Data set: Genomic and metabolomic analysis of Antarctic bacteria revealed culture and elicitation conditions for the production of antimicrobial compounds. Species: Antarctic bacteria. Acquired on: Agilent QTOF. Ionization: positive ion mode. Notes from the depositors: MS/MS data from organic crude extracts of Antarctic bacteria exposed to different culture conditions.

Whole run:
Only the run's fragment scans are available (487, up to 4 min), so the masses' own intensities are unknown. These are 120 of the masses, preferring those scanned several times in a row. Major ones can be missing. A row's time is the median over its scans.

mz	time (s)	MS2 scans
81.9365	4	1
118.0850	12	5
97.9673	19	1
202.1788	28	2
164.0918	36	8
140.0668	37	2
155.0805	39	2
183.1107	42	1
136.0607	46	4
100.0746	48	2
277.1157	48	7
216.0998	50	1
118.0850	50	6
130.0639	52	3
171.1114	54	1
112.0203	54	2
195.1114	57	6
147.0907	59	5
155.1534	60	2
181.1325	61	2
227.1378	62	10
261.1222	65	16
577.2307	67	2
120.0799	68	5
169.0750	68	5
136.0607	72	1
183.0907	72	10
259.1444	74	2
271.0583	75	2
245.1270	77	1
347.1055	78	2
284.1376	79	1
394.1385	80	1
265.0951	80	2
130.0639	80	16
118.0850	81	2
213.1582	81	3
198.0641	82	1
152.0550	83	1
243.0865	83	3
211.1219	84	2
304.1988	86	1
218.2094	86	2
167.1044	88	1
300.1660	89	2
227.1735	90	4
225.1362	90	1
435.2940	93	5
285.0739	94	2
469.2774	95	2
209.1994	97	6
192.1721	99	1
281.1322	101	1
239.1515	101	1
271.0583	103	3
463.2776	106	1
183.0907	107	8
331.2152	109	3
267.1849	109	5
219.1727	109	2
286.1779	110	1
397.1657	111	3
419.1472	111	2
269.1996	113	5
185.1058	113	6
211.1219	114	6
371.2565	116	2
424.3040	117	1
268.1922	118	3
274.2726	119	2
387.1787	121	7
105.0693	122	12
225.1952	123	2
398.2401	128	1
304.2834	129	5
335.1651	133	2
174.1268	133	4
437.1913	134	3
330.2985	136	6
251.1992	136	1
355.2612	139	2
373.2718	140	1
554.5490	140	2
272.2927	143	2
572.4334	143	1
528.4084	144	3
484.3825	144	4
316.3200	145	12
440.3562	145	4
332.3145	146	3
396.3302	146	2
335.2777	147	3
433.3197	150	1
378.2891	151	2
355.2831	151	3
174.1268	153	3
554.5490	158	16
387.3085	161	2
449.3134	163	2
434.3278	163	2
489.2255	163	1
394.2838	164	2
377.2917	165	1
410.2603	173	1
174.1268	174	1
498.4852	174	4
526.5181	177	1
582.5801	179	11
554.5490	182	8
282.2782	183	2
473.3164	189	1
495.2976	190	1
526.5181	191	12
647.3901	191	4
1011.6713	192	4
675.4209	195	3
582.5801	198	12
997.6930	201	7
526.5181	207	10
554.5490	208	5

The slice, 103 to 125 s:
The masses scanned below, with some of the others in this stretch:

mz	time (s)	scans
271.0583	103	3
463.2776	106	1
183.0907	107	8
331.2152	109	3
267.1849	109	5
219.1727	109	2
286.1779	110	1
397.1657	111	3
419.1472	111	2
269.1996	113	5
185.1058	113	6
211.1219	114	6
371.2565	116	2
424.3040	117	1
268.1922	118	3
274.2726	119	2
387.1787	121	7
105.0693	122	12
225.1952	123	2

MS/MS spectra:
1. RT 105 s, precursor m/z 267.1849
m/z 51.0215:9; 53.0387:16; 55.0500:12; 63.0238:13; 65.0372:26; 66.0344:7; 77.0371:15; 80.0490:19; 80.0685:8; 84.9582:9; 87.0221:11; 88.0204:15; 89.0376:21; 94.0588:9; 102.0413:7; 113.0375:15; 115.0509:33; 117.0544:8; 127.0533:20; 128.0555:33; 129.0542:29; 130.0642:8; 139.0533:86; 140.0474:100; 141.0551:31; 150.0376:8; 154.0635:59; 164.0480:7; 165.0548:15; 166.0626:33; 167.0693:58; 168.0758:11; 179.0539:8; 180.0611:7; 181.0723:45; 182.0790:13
Probably not a sample metabolite as such: calcium adduct ion, CaC14H29NO+. (p = 0.55)

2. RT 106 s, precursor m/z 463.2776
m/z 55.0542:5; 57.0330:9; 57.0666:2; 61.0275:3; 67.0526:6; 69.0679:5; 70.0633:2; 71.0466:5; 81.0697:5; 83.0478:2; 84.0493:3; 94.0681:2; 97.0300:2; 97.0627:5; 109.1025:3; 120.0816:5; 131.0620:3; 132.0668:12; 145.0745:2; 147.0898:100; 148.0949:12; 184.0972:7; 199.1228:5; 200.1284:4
By mass alone: 57.0330 C3H5O+, 55.0542 C4H7+. No formula scored well. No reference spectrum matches.

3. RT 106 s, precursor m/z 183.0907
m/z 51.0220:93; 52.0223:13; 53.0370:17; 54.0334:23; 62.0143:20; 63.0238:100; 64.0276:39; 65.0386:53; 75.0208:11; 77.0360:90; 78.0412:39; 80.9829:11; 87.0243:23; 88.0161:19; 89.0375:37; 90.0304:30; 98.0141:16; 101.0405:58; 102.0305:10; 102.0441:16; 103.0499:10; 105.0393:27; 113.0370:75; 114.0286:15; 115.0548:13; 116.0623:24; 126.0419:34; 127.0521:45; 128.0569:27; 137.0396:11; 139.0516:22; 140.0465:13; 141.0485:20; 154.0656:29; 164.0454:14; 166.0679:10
Ion formula C12H11N2+; adduct and structure open. A better scan would help confirm this. Some main peaks are unassigned, so the spectrum may be mixed.

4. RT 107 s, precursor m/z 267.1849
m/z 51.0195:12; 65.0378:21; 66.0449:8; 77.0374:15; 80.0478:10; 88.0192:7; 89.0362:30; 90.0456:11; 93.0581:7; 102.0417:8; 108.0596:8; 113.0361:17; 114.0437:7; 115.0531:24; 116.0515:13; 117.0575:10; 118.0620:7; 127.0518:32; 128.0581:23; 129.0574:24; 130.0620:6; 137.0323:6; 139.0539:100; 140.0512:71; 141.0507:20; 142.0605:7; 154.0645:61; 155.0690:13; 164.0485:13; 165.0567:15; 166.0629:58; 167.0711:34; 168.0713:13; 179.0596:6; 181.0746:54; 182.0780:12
Probably not a sample metabolite as such: calcium adduct ion, CaC14H29NO+. (p = 0.55)

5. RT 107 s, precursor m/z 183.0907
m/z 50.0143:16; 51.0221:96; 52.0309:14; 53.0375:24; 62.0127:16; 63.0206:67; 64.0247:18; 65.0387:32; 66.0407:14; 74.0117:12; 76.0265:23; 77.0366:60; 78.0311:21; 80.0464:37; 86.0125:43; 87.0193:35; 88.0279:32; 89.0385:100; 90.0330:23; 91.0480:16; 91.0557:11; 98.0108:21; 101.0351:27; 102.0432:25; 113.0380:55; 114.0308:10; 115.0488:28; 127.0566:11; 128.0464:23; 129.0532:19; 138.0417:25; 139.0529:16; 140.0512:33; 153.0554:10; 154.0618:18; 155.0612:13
Ion formula C12H11N2+; adduct and structure open. A better scan would help confirm this. Some main peaks are unassigned, so the spectrum may be mixed.

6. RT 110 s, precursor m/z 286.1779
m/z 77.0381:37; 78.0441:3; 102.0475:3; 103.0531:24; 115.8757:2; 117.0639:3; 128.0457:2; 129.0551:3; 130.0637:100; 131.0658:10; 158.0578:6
Likely formula C18H23NO2 ([M+H]+, ion C18H24NO2+). (p = 0.81).
Annotated peaks:
- 130.0637: C9H8N+
- 103.0531: C8H7+
- 77.0381: C6H5+
Structure candidates for C18H23NO2 [M+H]+, most likely first:
- CCCCCC=CCOC(=O)Cc1c[nH]c2ccccc12 (in silico): 0.14
- not listed: 0.86

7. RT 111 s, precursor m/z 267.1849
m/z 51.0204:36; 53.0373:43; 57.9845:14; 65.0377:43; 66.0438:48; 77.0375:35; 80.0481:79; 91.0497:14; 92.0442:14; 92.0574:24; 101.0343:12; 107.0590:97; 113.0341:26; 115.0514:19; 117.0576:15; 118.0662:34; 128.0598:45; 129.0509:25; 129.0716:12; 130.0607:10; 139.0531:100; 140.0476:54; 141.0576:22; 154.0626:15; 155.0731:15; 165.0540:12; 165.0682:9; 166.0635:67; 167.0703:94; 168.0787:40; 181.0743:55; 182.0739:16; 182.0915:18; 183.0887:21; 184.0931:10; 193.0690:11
Best ion formula, uncertain: C18H23N2+. (p = 0.59).
Annotated peaks:
- 181.0743: C12H9N2+
- 168.0787: C12H10N+
- 166.0635: C12H8N+
- 165.0682: C13H9+
- 140.0476: C10H6N+
- 139.0531: C11H7+
- 118.0662: C8H8N+
- 107.0590: C6H7N2+
- 80.0481: C5H6N+
- 77.0375: C6H5+
- 65.0377: C5H5+
- 53.0373: C4H5+
Structure candidates for C18H22N2 [M+H]+, most likely first:
- 1-N-cyclohexyl-4-N-phenylbenzene-1,4-diamine, c1ccc(Nc2ccc(NC3CCCCC3)cc2)cc1: 0.07
- 4-N-cyclohexyl-4-N-phenylbenzene-1,4-diamine, Nc1ccc(N(c2ccccc2)C2CCCCC2)cc1: 0.04
- not listed: 0.89

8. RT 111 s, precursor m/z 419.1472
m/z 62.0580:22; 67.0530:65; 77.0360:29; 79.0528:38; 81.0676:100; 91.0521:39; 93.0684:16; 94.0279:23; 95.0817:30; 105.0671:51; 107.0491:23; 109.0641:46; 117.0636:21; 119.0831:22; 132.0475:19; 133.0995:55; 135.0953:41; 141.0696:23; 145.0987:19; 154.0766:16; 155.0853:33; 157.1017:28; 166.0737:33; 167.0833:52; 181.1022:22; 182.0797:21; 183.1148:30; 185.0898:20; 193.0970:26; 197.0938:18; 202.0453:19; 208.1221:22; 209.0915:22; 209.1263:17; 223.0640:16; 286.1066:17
By mass alone: 155.0853 C12H11+, 141.0696 C11H9+. No formula scored well. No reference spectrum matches.

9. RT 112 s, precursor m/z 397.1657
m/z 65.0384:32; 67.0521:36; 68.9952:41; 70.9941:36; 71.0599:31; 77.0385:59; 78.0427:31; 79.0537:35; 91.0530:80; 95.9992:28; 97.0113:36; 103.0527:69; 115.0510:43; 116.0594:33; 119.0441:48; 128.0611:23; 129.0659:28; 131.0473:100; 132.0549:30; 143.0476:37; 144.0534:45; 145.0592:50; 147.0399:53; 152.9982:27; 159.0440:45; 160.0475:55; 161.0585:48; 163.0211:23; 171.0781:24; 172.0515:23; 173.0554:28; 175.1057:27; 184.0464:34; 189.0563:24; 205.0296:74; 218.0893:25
By mass alone: 145.0592 C5H9N2O3+, 77.0385 C6H5+, 71.0599 C3H7N2+. No formula scored well. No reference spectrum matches.

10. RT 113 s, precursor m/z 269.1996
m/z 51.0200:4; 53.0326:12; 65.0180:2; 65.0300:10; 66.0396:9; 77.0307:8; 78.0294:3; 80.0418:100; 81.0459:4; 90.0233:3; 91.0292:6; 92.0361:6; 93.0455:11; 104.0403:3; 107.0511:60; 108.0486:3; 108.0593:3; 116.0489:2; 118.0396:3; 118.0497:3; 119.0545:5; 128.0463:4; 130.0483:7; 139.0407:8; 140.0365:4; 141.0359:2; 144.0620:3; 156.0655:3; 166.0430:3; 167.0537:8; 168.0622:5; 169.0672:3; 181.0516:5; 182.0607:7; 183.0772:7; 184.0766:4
Ion formula C18H25N2+; adduct and structure open. A better scan would help confirm this. Some main peaks are unassigned, so the spectrum may be mixed.

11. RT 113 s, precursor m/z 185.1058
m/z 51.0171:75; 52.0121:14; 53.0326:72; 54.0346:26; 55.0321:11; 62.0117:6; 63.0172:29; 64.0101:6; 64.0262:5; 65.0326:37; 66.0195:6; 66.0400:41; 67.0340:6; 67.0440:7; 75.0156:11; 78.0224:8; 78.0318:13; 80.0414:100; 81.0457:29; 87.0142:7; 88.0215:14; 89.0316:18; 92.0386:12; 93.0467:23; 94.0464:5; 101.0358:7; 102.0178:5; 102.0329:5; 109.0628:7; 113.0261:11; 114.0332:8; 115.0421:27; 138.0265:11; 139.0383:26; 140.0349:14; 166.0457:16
Ion formula C12H13N2+; adduct and structure open. A better scan would help confirm this. Some main peaks are unassigned, so the spectrum may be mixed.

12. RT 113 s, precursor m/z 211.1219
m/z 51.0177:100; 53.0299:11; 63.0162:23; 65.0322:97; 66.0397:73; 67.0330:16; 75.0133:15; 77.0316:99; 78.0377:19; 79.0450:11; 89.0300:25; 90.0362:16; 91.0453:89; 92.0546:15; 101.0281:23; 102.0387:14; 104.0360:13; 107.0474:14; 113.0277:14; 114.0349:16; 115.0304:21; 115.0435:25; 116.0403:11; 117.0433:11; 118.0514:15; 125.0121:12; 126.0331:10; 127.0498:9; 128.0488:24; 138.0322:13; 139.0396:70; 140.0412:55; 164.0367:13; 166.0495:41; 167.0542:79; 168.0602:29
Best ion formula, uncertain: C14H15N2+. A better scan would help confirm this. Some main peaks are unassigned, so the spectrum may be mixed.

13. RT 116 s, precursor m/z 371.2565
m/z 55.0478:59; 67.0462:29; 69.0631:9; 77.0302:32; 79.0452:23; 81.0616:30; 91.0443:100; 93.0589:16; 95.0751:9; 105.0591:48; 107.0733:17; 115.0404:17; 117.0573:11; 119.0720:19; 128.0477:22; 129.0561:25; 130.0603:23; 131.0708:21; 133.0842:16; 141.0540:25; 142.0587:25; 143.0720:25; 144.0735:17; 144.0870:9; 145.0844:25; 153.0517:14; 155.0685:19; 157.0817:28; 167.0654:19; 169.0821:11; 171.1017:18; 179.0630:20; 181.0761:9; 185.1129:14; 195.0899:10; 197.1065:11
Best ion formula, uncertain: C24H35O3+. A better scan would help confirm this. Some main peaks are unassigned, so the spectrum may be mixed.

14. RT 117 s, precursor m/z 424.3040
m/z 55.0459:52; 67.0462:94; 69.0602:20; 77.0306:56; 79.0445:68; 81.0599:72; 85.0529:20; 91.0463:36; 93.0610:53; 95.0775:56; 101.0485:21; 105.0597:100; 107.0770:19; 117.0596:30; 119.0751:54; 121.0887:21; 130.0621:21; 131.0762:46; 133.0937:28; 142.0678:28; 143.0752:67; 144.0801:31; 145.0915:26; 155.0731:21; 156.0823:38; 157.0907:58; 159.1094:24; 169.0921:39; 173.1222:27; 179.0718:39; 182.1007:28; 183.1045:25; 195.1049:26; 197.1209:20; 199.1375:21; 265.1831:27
Ion formula C24H42NO5+; adduct and structure open. A better scan would help confirm this. Some main peaks are unassigned, so the spectrum may be mixed.

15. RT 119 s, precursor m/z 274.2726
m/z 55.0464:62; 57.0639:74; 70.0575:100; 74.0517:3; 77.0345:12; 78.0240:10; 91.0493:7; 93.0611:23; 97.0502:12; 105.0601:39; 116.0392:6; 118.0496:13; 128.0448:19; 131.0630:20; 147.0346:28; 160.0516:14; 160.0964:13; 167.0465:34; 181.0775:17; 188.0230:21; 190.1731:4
Ion formula C16H36NO2+; adduct and structure open. A better scan would help confirm this. Some main peaks are unassigned, so the spectrum may be mixed.

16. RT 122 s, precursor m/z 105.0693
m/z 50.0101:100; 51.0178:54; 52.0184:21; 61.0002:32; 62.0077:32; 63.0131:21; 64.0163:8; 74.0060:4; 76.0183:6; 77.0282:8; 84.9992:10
Ion formula C8H9+; adduct and structure open. Some main peaks are unassigned, so the spectrum may be mixed.

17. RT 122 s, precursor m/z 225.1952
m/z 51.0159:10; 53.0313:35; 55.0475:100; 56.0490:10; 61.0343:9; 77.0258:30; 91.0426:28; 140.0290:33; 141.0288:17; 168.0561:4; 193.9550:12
Ion formula C13H25N2O+; adduct and structure open. A better scan would help confirm this. Some main peaks are unassigned, so the spectrum may be mixed.

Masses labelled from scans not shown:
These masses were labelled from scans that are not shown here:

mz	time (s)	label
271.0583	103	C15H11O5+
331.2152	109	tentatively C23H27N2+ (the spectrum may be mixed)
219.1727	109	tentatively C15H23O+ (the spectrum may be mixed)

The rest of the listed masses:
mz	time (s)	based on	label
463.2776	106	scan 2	unlabelled
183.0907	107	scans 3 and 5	probably C12H11N2+ (the spectrum may be mixed)
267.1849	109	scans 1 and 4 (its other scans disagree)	probably a calcium adduct ion
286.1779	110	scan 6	probably C18H23NO2 [M+H]+
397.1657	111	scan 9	unlabelled
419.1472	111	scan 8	unlabelled
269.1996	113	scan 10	probably C18H25N2+ (the spectrum may be mixed)
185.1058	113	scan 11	probably C12H13N2+ (the spectrum may be mixed)
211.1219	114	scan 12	tentatively C14H15N2+ (the spectrum may be mixed)
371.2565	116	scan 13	tentatively C24H35O3+ (the spectrum may be mixed)
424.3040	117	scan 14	probably C24H42NO5+ (the spectrum may be mixed)
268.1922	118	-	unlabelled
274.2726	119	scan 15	probably C16H36NO2+ (the spectrum may be mixed)
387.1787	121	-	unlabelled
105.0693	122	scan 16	probably C8H9+ (the spectrum may be mixed)
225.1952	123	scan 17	probably C13H25N2O+ (the spectrum may be mixed)